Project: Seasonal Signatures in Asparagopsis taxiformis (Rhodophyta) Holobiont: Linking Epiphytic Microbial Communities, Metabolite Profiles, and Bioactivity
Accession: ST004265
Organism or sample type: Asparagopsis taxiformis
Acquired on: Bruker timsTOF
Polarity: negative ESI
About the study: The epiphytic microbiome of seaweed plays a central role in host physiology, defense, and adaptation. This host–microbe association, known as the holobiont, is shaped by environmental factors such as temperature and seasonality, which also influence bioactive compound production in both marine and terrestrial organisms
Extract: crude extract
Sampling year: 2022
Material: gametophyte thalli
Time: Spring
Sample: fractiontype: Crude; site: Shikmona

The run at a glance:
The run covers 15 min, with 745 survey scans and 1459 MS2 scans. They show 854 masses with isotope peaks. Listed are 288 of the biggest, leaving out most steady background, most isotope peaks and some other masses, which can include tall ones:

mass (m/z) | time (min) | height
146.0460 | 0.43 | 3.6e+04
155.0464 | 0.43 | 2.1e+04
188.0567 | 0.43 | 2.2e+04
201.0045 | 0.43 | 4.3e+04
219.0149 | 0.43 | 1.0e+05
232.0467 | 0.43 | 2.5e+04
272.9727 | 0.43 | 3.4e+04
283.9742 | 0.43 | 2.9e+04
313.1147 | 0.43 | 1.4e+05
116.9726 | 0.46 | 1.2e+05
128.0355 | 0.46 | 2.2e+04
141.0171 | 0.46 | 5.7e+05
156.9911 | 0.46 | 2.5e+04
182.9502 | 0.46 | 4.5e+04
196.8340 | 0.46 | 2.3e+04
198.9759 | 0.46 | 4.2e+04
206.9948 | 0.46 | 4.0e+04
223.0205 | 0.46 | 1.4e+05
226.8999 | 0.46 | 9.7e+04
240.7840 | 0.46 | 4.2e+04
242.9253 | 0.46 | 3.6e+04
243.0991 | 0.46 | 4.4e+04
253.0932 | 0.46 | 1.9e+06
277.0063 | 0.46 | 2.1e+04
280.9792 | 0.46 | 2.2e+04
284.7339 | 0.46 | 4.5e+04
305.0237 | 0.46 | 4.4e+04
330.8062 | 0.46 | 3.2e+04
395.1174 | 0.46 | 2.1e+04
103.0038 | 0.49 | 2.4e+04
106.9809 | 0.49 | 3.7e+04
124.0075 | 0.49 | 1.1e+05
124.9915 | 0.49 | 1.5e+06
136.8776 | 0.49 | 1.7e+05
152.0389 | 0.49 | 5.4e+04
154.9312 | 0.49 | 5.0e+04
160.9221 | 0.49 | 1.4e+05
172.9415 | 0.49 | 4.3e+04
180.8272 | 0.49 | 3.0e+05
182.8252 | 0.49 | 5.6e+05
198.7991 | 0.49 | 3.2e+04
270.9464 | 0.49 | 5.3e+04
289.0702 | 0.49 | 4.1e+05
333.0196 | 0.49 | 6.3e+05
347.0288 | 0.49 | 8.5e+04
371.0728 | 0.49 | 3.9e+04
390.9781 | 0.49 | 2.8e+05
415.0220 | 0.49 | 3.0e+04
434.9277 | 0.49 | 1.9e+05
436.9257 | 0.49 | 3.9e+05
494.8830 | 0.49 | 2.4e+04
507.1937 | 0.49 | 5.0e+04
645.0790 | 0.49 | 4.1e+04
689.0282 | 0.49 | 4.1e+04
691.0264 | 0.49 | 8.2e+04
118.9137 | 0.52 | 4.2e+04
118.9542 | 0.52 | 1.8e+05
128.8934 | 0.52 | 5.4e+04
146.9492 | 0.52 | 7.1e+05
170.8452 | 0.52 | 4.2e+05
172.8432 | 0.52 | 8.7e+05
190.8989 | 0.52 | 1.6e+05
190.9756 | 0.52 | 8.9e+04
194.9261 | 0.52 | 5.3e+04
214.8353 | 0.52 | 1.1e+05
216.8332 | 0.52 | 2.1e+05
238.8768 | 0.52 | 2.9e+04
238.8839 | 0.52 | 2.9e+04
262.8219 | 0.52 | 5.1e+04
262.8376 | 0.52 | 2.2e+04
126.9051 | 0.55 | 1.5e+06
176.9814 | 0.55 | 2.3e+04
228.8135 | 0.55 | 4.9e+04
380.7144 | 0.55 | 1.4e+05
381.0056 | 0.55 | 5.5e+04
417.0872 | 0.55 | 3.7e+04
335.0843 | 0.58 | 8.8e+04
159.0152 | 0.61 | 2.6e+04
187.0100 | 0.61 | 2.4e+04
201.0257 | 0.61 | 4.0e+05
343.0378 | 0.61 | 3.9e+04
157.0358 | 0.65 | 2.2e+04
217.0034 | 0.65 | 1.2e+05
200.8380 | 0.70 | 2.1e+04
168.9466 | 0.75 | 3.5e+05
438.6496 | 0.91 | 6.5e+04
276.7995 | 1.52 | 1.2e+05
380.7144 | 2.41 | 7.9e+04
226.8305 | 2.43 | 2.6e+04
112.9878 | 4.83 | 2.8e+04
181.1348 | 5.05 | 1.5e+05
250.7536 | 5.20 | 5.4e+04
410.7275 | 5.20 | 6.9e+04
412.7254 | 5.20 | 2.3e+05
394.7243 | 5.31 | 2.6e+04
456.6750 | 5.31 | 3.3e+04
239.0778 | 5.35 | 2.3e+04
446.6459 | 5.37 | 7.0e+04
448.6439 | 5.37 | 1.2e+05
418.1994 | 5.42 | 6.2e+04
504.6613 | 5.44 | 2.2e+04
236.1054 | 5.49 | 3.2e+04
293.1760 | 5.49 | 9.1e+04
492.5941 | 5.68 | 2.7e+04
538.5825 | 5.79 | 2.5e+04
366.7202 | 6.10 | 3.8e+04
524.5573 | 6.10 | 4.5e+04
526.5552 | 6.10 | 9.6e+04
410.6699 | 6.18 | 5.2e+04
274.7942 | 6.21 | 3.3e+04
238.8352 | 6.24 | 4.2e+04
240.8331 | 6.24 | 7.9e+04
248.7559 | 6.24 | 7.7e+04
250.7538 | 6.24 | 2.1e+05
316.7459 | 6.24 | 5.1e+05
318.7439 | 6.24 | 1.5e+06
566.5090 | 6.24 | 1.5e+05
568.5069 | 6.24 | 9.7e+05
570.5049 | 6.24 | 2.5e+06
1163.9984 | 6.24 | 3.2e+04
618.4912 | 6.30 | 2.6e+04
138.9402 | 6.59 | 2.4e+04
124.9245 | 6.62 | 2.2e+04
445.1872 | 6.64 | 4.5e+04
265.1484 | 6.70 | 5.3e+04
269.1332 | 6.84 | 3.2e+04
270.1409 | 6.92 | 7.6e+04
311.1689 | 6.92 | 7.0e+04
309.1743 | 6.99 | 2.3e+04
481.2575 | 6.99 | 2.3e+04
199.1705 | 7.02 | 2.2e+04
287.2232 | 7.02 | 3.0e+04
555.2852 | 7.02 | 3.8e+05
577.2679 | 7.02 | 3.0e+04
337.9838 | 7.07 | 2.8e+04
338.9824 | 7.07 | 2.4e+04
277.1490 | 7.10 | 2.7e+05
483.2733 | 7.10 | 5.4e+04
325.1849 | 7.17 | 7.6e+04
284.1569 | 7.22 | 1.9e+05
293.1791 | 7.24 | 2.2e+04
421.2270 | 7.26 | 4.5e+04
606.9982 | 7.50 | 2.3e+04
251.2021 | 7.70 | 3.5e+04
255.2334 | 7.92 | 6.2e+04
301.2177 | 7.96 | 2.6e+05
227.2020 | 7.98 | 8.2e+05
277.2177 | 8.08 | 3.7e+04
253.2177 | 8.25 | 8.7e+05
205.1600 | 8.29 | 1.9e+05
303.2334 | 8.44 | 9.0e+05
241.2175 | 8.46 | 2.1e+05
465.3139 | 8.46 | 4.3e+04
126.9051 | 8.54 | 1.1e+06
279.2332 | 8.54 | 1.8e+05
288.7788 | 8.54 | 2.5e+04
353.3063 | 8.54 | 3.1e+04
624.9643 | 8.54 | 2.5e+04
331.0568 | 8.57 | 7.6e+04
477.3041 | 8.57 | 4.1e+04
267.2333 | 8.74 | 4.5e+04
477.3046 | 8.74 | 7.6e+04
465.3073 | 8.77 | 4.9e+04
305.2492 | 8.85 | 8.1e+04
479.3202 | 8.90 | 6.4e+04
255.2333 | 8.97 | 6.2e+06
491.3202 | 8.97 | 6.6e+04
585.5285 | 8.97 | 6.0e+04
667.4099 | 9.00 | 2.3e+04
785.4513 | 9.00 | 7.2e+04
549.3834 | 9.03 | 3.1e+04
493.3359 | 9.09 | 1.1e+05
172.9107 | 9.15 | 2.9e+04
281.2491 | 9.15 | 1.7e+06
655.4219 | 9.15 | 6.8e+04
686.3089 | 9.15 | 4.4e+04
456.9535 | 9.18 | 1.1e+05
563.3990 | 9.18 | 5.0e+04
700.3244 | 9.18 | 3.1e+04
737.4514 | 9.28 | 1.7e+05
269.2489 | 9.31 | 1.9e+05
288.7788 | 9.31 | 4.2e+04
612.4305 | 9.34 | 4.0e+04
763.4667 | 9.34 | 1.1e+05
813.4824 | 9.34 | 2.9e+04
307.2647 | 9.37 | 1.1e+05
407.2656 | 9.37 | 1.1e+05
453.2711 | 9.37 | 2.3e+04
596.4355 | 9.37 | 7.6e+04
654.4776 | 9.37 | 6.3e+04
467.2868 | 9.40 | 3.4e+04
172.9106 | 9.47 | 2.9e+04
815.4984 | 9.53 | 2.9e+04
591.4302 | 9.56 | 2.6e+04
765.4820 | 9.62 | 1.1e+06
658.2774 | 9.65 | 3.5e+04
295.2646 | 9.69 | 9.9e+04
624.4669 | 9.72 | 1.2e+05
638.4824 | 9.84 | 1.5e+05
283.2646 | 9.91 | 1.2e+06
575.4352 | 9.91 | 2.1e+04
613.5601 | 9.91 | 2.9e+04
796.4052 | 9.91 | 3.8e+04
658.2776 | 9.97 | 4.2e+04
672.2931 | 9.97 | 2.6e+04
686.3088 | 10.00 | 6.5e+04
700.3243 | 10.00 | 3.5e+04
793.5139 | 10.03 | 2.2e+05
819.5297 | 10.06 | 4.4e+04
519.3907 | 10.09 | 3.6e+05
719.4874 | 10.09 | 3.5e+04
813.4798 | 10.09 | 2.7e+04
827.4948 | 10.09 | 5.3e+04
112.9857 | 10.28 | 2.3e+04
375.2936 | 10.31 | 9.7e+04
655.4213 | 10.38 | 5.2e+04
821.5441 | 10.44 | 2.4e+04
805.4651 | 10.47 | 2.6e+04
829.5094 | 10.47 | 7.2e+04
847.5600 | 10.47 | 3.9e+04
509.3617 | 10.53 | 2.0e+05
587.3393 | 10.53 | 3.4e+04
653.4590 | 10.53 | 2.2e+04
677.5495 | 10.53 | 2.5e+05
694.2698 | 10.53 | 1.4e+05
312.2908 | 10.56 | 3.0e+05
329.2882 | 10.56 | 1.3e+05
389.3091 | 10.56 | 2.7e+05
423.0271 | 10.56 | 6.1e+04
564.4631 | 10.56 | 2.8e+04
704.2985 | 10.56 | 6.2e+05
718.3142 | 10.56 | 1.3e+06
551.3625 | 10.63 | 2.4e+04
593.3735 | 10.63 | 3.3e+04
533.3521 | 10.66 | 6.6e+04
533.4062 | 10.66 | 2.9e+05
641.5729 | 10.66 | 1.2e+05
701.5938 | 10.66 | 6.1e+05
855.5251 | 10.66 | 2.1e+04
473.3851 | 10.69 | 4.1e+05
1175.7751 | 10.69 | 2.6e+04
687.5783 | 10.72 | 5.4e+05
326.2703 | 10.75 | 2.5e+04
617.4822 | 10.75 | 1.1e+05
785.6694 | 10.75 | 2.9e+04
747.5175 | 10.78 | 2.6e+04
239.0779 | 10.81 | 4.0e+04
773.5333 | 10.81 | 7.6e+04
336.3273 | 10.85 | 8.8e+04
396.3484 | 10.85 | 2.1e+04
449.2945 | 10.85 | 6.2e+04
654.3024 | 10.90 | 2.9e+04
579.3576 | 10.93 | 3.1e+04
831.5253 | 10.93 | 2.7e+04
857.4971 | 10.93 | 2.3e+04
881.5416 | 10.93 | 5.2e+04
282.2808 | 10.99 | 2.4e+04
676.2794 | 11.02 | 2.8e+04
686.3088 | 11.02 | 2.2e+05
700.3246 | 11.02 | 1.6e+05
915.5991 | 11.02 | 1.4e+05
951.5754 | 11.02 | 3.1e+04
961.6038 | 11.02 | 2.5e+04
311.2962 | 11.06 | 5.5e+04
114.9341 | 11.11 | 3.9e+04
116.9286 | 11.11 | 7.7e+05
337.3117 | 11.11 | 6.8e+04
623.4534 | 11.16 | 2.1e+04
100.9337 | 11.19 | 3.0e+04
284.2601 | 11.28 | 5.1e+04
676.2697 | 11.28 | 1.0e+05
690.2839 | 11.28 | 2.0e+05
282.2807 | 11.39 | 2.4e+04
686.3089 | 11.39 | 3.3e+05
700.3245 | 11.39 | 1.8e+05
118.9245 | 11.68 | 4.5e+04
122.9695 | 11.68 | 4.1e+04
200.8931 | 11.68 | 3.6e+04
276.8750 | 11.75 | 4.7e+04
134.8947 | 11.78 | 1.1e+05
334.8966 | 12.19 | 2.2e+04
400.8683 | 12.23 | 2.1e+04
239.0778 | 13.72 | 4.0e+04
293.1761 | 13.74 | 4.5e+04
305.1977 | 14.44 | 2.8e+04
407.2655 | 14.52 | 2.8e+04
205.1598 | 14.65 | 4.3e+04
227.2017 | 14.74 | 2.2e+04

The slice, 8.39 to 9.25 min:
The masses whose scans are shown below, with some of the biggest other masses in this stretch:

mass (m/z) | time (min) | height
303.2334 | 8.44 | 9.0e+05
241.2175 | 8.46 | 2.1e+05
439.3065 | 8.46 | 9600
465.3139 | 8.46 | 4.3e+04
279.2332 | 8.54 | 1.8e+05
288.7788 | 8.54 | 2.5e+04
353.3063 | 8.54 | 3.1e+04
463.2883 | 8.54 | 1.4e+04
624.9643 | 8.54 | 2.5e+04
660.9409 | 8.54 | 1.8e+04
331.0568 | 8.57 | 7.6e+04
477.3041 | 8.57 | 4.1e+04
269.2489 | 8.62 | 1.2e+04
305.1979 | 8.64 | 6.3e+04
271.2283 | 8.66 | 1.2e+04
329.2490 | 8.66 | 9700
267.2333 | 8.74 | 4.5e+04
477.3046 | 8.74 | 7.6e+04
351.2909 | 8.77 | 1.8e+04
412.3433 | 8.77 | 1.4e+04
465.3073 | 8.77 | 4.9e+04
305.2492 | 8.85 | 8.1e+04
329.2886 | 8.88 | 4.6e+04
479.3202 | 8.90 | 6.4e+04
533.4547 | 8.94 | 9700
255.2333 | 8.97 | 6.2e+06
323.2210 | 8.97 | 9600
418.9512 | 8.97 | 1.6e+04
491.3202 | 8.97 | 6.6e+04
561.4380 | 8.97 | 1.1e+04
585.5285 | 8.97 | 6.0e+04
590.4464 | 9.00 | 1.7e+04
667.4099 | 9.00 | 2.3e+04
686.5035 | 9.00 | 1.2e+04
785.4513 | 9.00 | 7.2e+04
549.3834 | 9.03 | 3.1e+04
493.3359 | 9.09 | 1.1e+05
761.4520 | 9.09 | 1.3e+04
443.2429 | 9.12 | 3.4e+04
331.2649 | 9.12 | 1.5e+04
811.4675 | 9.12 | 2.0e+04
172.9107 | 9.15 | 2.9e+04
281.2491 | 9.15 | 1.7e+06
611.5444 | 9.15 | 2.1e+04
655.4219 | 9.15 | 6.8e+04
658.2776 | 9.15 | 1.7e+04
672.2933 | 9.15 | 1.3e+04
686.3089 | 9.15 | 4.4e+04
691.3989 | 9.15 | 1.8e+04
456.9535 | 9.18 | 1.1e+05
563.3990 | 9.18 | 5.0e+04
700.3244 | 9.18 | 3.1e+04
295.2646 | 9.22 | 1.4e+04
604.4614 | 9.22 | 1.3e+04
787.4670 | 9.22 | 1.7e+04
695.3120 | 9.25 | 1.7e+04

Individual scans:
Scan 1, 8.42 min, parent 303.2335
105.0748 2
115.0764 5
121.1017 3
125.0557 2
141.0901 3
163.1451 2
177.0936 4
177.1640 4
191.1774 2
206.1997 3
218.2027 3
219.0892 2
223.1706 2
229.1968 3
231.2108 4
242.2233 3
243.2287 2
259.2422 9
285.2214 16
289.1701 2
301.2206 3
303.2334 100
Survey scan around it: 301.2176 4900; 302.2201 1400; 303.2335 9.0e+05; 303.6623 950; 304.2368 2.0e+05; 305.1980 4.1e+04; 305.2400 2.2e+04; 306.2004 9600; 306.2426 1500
Composition C20H31O2-; not identified further.

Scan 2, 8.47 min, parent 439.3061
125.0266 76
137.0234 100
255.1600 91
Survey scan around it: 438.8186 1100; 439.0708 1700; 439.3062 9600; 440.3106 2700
Best ion formula, uncertain: C25H43O6-. A better scan would help confirm this.

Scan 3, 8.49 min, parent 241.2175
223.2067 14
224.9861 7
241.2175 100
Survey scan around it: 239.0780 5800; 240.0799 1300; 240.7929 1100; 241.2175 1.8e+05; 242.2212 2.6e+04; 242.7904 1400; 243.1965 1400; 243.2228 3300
Composition C15H29O2-; not identified further. A better scan would help confirm this.
Fragment ions: m/z 223.2067 C15H27O- loss of H2O; m/z 241.2175 C15H29O2- precursor

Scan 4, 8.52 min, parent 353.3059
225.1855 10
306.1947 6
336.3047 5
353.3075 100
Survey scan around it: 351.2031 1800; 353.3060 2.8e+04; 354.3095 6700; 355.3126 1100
Composition C22H41O3-; not identified further.
Fragment ions: m/z 225.1855 C14H25O2-; m/z 353.3075 C22H41O3- precursor

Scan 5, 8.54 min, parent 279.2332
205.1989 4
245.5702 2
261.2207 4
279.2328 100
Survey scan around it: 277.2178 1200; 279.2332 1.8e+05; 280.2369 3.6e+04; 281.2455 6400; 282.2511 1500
Composition C18H31O2-; not identified further.

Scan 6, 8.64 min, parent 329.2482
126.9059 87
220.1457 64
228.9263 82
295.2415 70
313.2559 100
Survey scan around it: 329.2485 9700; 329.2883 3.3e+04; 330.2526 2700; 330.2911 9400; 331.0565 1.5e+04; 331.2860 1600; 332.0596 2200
Best ion formula, uncertain: C22H33O2-. A better scan would help confirm this. The spectrum may be mixed.

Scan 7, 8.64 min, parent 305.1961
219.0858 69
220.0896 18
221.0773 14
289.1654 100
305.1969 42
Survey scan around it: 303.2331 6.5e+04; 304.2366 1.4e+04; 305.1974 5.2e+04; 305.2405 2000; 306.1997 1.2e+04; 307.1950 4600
Best ion formula, uncertain: C15H29O6-. A better scan would help confirm this.

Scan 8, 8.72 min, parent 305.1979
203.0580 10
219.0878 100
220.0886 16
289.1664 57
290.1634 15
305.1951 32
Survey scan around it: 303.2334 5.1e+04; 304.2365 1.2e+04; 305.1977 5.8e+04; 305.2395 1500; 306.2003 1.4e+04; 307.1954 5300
Best ion formula, uncertain: C15H29O6-. A better scan would help confirm this.
Fragment ions: m/z 219.0878 C9H15O6- loss of C6H14; m/z 289.1664 C14H25O6- loss of CH4; m/z 305.1951 C15H29O6- precursor

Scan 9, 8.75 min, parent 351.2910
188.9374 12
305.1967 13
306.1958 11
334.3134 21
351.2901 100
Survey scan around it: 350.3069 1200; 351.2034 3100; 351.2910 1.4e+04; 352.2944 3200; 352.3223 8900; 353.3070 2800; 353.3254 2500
Best ion formula, uncertain: C22H39O3-. A better scan would help confirm this.

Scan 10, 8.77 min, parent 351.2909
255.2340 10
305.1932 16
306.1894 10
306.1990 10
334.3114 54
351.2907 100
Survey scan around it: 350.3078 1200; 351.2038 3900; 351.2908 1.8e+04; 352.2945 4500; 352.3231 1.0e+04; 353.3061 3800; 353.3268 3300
Best ion formula, uncertain: C22H39O3-.

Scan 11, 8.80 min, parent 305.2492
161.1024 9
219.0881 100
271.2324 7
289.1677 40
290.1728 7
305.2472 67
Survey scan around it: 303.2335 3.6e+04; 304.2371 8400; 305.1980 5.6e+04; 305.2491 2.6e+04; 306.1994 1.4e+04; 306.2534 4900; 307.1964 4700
Best ion formula, uncertain: C20H33O2-. A better scan would help confirm this. Much of the strong signal is not assigned to this ion. The spectrum may be mixed.

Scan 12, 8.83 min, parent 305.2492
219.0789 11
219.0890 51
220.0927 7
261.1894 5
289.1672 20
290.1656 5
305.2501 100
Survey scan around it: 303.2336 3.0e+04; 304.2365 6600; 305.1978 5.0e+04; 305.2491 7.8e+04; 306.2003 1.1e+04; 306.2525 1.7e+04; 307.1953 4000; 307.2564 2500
Best ion formula, uncertain: C20H33O2-. A better scan would help confirm this.

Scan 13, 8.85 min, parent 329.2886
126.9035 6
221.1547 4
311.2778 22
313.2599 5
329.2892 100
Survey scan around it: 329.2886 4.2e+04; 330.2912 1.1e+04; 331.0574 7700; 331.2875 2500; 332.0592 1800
Best ion formula, uncertain: C20H41OS-. A better scan would help confirm this.
Fragment ions: m/z 311.2778 C20H39S- loss of H2O; m/z 329.2892 C20H41OS- precursor

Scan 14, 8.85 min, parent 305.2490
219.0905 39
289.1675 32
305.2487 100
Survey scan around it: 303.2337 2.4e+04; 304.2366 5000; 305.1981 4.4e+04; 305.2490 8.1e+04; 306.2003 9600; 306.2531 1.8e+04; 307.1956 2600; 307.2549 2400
Best ion formula, uncertain: C20H33O2-. A better scan would help confirm this.

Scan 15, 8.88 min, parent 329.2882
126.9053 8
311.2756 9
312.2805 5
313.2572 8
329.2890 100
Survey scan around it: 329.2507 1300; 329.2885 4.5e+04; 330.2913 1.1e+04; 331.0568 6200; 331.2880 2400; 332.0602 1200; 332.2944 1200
Best ion formula, uncertain: C20H41OS-. A better scan would help confirm this.

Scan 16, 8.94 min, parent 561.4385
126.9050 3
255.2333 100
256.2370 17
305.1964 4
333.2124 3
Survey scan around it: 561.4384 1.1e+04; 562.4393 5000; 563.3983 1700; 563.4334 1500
Candidate ion formulas, none certain: C31H61O8- 0.80. If C31H61O8-: assigned product ions: 305.1964 C15H29O6-, 255.2333 C16H31O2-. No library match.

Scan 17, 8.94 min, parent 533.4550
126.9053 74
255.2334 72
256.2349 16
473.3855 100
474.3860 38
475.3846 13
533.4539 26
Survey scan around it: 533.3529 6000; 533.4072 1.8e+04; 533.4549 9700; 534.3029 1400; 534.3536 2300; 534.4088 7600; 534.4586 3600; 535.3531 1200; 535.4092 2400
Composition C32H62NaO4-; not identified further. Another ion of the same compound would help confirm this. Much of the strong signal is not assigned to this ion. The spectrum may be mixed.

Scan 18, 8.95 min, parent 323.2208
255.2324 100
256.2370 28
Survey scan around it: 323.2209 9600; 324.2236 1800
Composition C17H32NaO4-; not identified further. Another ion of the same compound would help confirm this.
Fragment ions: m/z 255.2324 C16H31O2- loss of CHNaO2

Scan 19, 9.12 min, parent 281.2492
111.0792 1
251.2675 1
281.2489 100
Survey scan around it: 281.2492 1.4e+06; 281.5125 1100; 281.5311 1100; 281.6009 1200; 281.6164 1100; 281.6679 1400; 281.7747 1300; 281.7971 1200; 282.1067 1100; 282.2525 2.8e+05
Composition C18H33O2-; not identified further. A better scan would help confirm this.

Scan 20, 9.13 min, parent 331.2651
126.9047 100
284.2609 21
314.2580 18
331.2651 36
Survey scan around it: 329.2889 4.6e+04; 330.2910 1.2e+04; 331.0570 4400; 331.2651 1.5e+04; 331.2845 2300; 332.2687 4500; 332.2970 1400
Composition C22H35O2-; not identified further. A better scan would help confirm this.

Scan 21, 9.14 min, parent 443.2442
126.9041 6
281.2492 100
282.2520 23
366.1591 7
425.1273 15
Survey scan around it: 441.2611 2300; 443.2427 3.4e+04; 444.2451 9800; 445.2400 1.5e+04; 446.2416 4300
Composition C26H35O6-; not identified further. A better scan would help confirm this.

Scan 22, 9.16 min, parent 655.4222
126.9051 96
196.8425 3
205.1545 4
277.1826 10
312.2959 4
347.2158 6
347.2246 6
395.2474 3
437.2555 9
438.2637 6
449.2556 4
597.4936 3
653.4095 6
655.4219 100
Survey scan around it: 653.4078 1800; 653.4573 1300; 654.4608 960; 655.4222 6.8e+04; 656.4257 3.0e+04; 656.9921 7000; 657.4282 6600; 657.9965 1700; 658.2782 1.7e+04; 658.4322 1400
Best ion formula, uncertain: C39H59O8-. A better scan would help confirm this.

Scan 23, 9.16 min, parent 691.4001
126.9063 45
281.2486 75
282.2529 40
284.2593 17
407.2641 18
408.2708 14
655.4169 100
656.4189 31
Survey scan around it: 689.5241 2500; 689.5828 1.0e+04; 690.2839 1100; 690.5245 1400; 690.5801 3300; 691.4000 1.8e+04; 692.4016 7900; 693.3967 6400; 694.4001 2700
Best ion formula, uncertain: C39H60ClO8-. Another ion of the same compound would help confirm this.

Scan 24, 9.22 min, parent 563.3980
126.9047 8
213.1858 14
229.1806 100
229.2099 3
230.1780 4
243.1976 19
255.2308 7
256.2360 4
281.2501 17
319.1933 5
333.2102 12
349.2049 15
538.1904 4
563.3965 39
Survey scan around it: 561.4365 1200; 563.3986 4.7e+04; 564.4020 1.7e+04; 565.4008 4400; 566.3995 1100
Candidate ion formulas, none certain: C34H51N4O3- 0.10. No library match.

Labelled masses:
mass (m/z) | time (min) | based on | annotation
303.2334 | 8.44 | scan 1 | probably C20H31O2-
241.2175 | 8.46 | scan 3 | probably C15H29O2-
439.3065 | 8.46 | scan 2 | tentatively C25H43O6-
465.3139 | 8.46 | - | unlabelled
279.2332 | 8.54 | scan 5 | probably C18H31O2-
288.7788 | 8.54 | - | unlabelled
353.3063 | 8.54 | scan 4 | C22H41O3-
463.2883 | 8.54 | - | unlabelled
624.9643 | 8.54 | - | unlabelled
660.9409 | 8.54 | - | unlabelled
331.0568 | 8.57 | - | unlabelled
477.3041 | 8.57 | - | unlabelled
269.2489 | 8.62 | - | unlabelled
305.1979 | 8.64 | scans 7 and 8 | tentatively C15H29O6-
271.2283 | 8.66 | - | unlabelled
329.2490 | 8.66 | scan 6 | tentatively C22H33O2- (the spectrum may be mixed)
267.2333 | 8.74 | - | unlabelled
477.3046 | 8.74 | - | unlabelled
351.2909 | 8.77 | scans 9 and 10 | tentatively C22H39O3-
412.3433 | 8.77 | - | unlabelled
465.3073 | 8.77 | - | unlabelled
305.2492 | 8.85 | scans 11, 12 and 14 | tentatively C20H33O2- (the spectrum may be mixed)
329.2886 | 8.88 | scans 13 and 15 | tentatively C20H41OS-
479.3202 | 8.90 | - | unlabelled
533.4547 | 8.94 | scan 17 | probably C32H62NaO4- (the spectrum may be mixed)
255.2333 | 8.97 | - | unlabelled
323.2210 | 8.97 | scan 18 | probably C17H32NaO4-
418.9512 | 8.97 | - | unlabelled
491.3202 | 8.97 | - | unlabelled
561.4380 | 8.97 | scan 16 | unlabelled
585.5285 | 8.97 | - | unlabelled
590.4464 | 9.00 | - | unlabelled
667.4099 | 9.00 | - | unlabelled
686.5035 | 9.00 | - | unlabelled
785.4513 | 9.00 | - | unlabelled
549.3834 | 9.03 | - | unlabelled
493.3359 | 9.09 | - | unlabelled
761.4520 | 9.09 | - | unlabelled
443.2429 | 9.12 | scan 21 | probably C26H35O6-
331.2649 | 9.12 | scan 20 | probably C22H35O2-
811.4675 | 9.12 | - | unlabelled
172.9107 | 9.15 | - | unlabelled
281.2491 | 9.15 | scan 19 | probably C18H33O2-
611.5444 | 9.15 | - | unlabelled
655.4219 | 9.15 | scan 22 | tentatively C39H59O8-
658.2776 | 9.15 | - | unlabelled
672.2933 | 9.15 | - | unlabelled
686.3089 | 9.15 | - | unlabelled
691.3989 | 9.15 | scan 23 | tentatively C39H60ClO8-
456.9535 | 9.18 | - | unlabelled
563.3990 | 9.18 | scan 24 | unlabelled
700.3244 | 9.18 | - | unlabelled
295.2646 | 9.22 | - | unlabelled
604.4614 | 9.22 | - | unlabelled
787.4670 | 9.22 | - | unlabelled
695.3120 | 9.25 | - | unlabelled